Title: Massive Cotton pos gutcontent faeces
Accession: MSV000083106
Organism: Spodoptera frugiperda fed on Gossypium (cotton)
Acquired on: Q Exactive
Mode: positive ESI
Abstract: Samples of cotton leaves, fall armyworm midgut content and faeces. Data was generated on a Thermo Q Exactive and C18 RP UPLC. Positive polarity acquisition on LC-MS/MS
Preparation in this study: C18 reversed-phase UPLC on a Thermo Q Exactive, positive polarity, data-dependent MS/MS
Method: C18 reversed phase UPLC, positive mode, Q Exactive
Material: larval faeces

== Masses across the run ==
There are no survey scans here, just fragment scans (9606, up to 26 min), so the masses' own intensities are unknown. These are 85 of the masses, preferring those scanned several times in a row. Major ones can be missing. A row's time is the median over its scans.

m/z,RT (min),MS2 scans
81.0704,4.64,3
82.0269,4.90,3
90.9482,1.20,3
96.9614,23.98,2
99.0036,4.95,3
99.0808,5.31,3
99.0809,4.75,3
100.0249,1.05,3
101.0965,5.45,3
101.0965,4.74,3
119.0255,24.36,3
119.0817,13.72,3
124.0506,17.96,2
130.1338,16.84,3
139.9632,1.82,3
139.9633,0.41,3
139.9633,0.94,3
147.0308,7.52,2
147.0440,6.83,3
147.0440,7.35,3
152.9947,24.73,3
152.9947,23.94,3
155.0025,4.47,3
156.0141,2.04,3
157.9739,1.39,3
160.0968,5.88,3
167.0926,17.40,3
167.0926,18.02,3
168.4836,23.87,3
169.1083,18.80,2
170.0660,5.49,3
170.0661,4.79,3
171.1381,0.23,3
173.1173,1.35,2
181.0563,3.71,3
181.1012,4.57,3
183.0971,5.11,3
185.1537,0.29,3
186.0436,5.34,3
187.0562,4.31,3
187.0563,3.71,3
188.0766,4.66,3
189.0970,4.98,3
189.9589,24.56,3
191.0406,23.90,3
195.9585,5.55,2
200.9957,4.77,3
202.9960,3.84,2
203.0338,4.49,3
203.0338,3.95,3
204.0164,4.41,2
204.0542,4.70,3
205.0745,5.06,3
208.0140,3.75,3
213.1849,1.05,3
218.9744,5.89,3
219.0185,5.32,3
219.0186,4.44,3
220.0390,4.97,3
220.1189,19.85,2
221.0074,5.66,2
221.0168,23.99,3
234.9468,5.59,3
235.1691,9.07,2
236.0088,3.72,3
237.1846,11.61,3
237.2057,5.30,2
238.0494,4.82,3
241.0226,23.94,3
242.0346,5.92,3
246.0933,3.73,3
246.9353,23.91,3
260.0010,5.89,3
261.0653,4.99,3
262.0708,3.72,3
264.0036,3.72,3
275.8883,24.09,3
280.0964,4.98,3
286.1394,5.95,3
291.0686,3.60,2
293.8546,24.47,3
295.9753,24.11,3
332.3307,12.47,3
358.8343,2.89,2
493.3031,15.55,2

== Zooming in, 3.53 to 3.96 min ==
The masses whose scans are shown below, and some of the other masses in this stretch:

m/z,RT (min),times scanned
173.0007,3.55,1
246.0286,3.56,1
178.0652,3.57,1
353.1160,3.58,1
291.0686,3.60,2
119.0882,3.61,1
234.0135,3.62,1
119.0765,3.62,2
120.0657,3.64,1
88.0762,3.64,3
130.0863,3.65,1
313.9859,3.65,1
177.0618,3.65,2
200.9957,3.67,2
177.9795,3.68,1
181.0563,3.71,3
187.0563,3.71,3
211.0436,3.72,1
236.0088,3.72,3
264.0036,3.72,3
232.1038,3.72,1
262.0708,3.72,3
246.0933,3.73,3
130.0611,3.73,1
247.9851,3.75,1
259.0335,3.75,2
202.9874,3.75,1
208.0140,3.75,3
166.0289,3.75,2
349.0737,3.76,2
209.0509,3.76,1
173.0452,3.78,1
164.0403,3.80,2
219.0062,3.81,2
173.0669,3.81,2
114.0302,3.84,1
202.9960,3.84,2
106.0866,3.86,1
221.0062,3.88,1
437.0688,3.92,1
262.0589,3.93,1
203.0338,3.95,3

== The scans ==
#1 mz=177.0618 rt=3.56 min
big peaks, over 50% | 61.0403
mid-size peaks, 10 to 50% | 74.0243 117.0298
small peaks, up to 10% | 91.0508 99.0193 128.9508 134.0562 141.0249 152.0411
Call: Neutral formula C4H8N4O4 ([M+H]+); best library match Allantoic acid, SMILES N(C(=N)O)C(NC(=N)O)C(=O)O.
Peak assignments:
  74.0243: C2H4NO2+ loss of C2H5N3O2
  91.0508: C2H7N2O2+ loss of C2H2N2O2
  99.0193: C3H3N2O2+ loss of CH6N2O2
  117.0298: C3H5N2O3+ loss of CH4N2O
  134.0562: C3H8N3O3+ loss of HNCO

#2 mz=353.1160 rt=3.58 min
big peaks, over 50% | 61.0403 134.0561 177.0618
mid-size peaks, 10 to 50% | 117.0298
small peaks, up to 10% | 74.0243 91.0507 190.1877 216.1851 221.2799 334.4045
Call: Appears at about the same time as scan 1, and the two masses fit one molecule, C4H8N4O4, as [M+H]+ there and [2M+H]+ here. The ion is then C8H17N8O8+.
Peak assignments:
  74.0243: C2H4NO2+
  117.0298: C3H5N2O3+
  134.0561: C3H8N3O3+
  177.0618: C4H9N4O4+ loss of C4H8N4O4

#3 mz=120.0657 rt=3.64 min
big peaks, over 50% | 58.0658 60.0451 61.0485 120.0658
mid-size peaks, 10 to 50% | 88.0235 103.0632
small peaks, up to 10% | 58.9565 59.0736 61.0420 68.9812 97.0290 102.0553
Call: Likely formula C4H9NO3 ([M+H]+, ion C4H10NO3+). (p = 0.94).
Candidates for C4H9NO3 [M+H]+, with the chance of each:
  0.22 .gamma.-Amino-.beta.-hydroxybutyric acid, NCC(O)CC(=O)O
  0.07 2-hydroxy-N,N-dimethyl-2-oxoethanamine oxide, C[N+](C)([O-])CC(=O)O (in silico)
  0.07 pyrrolidine-2,3,4-triol, OC1CNC(O)C1O
  0.64 none of these
Peak assignments:
  58.0658: C3H8N+ loss of CH2O3
  60.0451: C2H6NO+ loss of C2H4O2
  102.0553: C4H8NO2+ loss of H2O
  120.0658: C4H10NO3+ (precursor)

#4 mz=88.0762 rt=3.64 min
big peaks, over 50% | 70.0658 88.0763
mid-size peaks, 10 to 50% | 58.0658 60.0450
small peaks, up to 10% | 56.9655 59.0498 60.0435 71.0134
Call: Likely formula C4H9NO ([M+H]+, ion C4H10NO+). (p = 0.95).
Candidates for C4H9NO [M+H]+, with the chance of each:
  0.41 Morpholine, C1COCCN1
  0.05 2-(1-Aziridinyl)ethanol, OCCN1CC1
  0.54 none of these
Peak assignments:
  58.0658: C3H8N+ loss of CH2O
  59.0498: C3H7O+ loss of CH3N
  60.0450: C2H6NO+ loss of C2H4
  70.0658: C4H8N+ loss of H2O
  88.0763: C4H10NO+ (precursor)

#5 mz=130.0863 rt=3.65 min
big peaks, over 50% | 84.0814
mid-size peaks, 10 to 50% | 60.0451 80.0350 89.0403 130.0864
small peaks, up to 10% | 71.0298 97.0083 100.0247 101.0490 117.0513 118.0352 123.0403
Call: Likely formula C6H11NO2 ([M+H]+, ion C6H12NO2+). (p = 0.95).
Candidates for C6H11NO2 [M+H]+, with the chance of each:
  0.08 Pipecolic acid, O=C(O)C1CCCCN1
  0.07 cycloleucine, NC1(C(=O)O)CCCC1
  0.06 2-(butylideneamino)acetic acid, CCCC=NCC(=O)O
  0.03 N-Methyl-L-proline, CN1CCCC1C(=O)O
  0.76 none of these
Peak assignments:
  60.0451: C2H6NO+ loss of C4H6O
  84.0814: C5H10N+ loss of CH2O2
  130.0864: C6H12NO2+ (precursor)

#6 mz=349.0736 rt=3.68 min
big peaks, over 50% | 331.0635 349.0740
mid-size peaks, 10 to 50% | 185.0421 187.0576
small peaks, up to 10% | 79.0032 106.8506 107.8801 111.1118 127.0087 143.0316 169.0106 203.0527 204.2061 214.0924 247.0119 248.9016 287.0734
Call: Likely formula C11H18O11 ([M+Na]+, ion C11H18NaO11+). (p = 0.96).
Peak assignments:
  169.0106: C5H6NaO5+ loss of C6H12O6
  185.0421: C6H10NaO5+ loss of C5H8O6
  187.0576: C6H12NaO5+ loss of C5H6O6
  203.0527: C6H12NaO6+ loss of C5H6O5
  331.0635: C11H16NaO10+ loss of H2O
  349.0740: C11H18NaO11+ (precursor)

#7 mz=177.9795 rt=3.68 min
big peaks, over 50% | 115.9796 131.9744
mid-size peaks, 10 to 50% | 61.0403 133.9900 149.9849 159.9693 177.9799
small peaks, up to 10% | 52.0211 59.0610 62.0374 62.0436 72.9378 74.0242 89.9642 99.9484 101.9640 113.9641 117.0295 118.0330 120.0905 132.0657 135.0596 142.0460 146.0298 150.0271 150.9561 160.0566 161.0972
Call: Likely inorganic or metal-containing ion. (p = 0.80)

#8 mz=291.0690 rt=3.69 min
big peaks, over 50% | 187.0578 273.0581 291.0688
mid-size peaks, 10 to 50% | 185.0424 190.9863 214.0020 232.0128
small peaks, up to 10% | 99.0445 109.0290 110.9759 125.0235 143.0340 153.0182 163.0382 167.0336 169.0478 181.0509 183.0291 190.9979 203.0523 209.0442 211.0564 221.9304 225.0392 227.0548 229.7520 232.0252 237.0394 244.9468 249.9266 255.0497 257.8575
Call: Ion formula C9H16NaO9+; adduct and structure open. (p = 0.91).
Candidates for C9H16O9 [M+Na]+, with the chance of each:
  0.25 deamino-beta-neuraminic acid, O=C(O)C1(O)CC(O)C(O)C(C(O)C(O)CO)O1
  0.75 none of these
Peak assignments:
  99.0445: C5H7O2+ loss of C4H9NaO7
  109.0290: C6H5O2+
  125.0235: C6H5O3+
  143.0340: C6H7O4+
  153.0182: C7H5O4+
  167.0336: C8H7O4+
  169.0478: C6H10NaO4+ loss of C3H6O5
  183.0291: C8H7O5+
  185.0424: C6H10NaO5+ loss of C3H6O4
  187.0578: C6H12NaO5+ loss of C3H4O4
  203.0523: C6H12NaO6+ loss of C3H4O3
  273.0581: C9H14NaO8+ loss of H2O
  291.0688: C9H16NaO9+ (precursor)

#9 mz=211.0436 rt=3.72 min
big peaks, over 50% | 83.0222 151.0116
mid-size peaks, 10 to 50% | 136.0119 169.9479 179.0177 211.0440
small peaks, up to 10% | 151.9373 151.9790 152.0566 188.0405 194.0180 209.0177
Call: Best ion formula, uncertain: C5H8N4NaO4+. (p = 0.51).
Peak assignments:
  136.0119: C3H3N3NaO2+ loss of C2H5NO2
  151.0116: C4H4N2NaO3+ loss of CH4N2O
  179.0177: C4H4N4NaO3+ loss of CH4O
  211.0440: C5H8N4NaO4+ (precursor)

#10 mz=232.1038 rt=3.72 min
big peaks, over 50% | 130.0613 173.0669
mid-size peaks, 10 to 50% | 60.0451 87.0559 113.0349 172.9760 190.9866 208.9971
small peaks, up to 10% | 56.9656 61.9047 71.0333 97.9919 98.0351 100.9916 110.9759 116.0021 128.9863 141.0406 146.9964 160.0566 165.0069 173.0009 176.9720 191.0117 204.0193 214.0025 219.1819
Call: Best ion formula, uncertain: C7H14N5O4+. (p = 0.80).
Peak assignments:
  60.0451: C2H6NO+ loss of C5H8N4O3
  87.0559: C3H7N2O+ loss of C4H7N3O3
  98.0351: C3H4N3O+ loss of C4H10N2O3
  113.0349: C4H5N2O2+ loss of C3H9N3O2
  130.0613: C4H8N3O2+ loss of C3H6N2O2
  141.0406: C4H5N4O2+ loss of C3H9NO2
  173.0669: C5H9N4O3+ loss of C2H5NO

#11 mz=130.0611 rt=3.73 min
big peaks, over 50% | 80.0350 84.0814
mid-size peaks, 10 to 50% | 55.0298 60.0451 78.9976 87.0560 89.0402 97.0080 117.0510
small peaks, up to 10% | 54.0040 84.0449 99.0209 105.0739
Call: Ion formula C4H8N3O2+; adduct and structure open. Possibly formed in the source. Much of the strong signal is not assigned to this ion.

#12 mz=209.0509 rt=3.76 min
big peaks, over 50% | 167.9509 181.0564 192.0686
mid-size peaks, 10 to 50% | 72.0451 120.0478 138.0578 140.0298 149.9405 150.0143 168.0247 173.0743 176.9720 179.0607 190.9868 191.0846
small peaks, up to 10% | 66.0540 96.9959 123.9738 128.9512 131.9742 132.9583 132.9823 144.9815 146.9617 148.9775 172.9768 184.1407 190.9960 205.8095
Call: Mass differences fit CO to 181.0564, HCl to 173.0743. No confident formula. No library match.

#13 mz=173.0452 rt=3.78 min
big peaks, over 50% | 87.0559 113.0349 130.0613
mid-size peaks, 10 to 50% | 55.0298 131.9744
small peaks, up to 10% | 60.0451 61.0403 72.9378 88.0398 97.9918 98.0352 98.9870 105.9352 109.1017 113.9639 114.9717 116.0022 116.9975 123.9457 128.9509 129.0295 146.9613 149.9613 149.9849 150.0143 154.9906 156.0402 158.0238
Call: Fragments with one fitting formula: 113.0349 C4H5N2O2+, 55.0298 C2H3N2+. No confident formula. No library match.

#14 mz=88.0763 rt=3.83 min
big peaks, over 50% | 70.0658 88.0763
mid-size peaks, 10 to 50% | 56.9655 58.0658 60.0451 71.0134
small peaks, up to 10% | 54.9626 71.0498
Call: Likely formula C4H9NO ([M+H]+, ion C4H10NO+). (p = 0.91).
Candidates for C4H9NO [M+H]+, with the chance of each:
  0.43 N-ethylacetamide, CCNC(C)=O
  0.06 3-methylazetidin-2-ol, CC1CNC1O
  0.06 1-methylazetidin-2-ol, CN1CCC1O
  0.04 2-methylazetidin-2-ol, CC1(O)CCN1
  0.41 none of these
Peak assignments:
  58.0658: C3H8N+ loss of CH2O
  60.0451: C2H6NO+ loss of C2H4
  70.0658: C4H8N+ loss of H2O
  71.0498: C4H7O+ loss of NH3
  88.0763: C4H10NO+ (precursor)

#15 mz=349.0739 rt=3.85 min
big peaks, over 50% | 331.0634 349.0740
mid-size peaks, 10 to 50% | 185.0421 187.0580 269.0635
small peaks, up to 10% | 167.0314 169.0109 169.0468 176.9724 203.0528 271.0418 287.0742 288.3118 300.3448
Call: Likely formula C11H18O11 ([M+Na]+, ion C11H18NaO11+). (p = 0.96).
Peak assignments:
  169.0109: C5H6NaO5+ loss of C6H12O6
  185.0421: C6H10NaO5+ loss of C5H8O6
  187.0580: C6H12NaO5+ loss of C5H6O6
  203.0528: C6H12NaO6+ loss of C5H6O5
  269.0635: C10H14NaO7+ loss of CH4O4
  287.0742: C10H16NaO8+ loss of CH2O3
  331.0634: C11H16NaO10+ loss of H2O
  349.0740: C11H18NaO11+ (precursor)

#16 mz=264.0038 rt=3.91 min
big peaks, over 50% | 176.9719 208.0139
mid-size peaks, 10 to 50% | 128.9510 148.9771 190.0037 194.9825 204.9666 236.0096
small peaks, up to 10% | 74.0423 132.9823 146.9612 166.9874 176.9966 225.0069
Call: Likely inorganic or metal-containing ion. (p = 0.80)

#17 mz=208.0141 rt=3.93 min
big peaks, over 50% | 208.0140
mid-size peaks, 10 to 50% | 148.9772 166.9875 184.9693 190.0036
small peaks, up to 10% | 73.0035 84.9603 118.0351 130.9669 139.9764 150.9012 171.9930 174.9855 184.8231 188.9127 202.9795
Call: Likely inorganic or metal-containing ion. (p = 0.80)

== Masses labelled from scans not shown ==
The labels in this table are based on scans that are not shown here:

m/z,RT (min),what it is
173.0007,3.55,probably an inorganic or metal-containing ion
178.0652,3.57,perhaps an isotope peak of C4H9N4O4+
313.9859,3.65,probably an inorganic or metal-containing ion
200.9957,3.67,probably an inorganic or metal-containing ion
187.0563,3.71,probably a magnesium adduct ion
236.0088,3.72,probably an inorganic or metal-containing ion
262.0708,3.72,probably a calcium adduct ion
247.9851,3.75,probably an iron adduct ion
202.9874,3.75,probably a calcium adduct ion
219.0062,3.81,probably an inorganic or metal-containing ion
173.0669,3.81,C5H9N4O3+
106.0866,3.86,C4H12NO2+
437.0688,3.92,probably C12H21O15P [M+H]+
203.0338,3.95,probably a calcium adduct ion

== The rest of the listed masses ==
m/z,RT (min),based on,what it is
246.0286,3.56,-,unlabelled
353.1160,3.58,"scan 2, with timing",probably [2M+H]+ of the molecule that gives 177.0618 (putatively Allantoic acid)
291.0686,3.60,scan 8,C9H16NaO9+
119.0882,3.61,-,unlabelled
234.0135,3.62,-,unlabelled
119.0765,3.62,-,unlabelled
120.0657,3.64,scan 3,probably C4H9NO3 [M+H]+
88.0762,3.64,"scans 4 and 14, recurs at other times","probably C4H9NO [M+H]+ (perhaps background, or a peak's tail)"
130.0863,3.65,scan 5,probably C6H11NO2 [M+H]+
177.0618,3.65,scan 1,"putatively Allantoic acid, C4H8N4O4 [M+H]+"
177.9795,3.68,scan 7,probably an inorganic or metal-containing ion
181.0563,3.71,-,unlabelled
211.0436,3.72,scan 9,tentatively C5H8N4NaO4+
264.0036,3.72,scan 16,probably an inorganic or metal-containing ion
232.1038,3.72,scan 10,tentatively C7H14N5O4+
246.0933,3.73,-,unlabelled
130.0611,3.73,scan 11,probably C4H8N3O2+ (the spectrum may be mixed)
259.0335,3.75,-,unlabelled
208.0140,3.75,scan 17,probably an inorganic or metal-containing ion
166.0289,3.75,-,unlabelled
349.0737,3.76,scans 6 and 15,probably C11H18O11 [M+Na]+
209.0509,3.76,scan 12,unlabelled
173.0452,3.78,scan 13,unlabelled
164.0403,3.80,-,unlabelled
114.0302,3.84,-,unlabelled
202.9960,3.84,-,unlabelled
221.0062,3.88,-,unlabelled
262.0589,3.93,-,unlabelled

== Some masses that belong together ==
- At 3.65 min, 2 masses probably come from one molecule, putatively Allantoic acid (C4H8N4O4): 177.0618 [M+H]+ and 353.1160 [2M+H]+.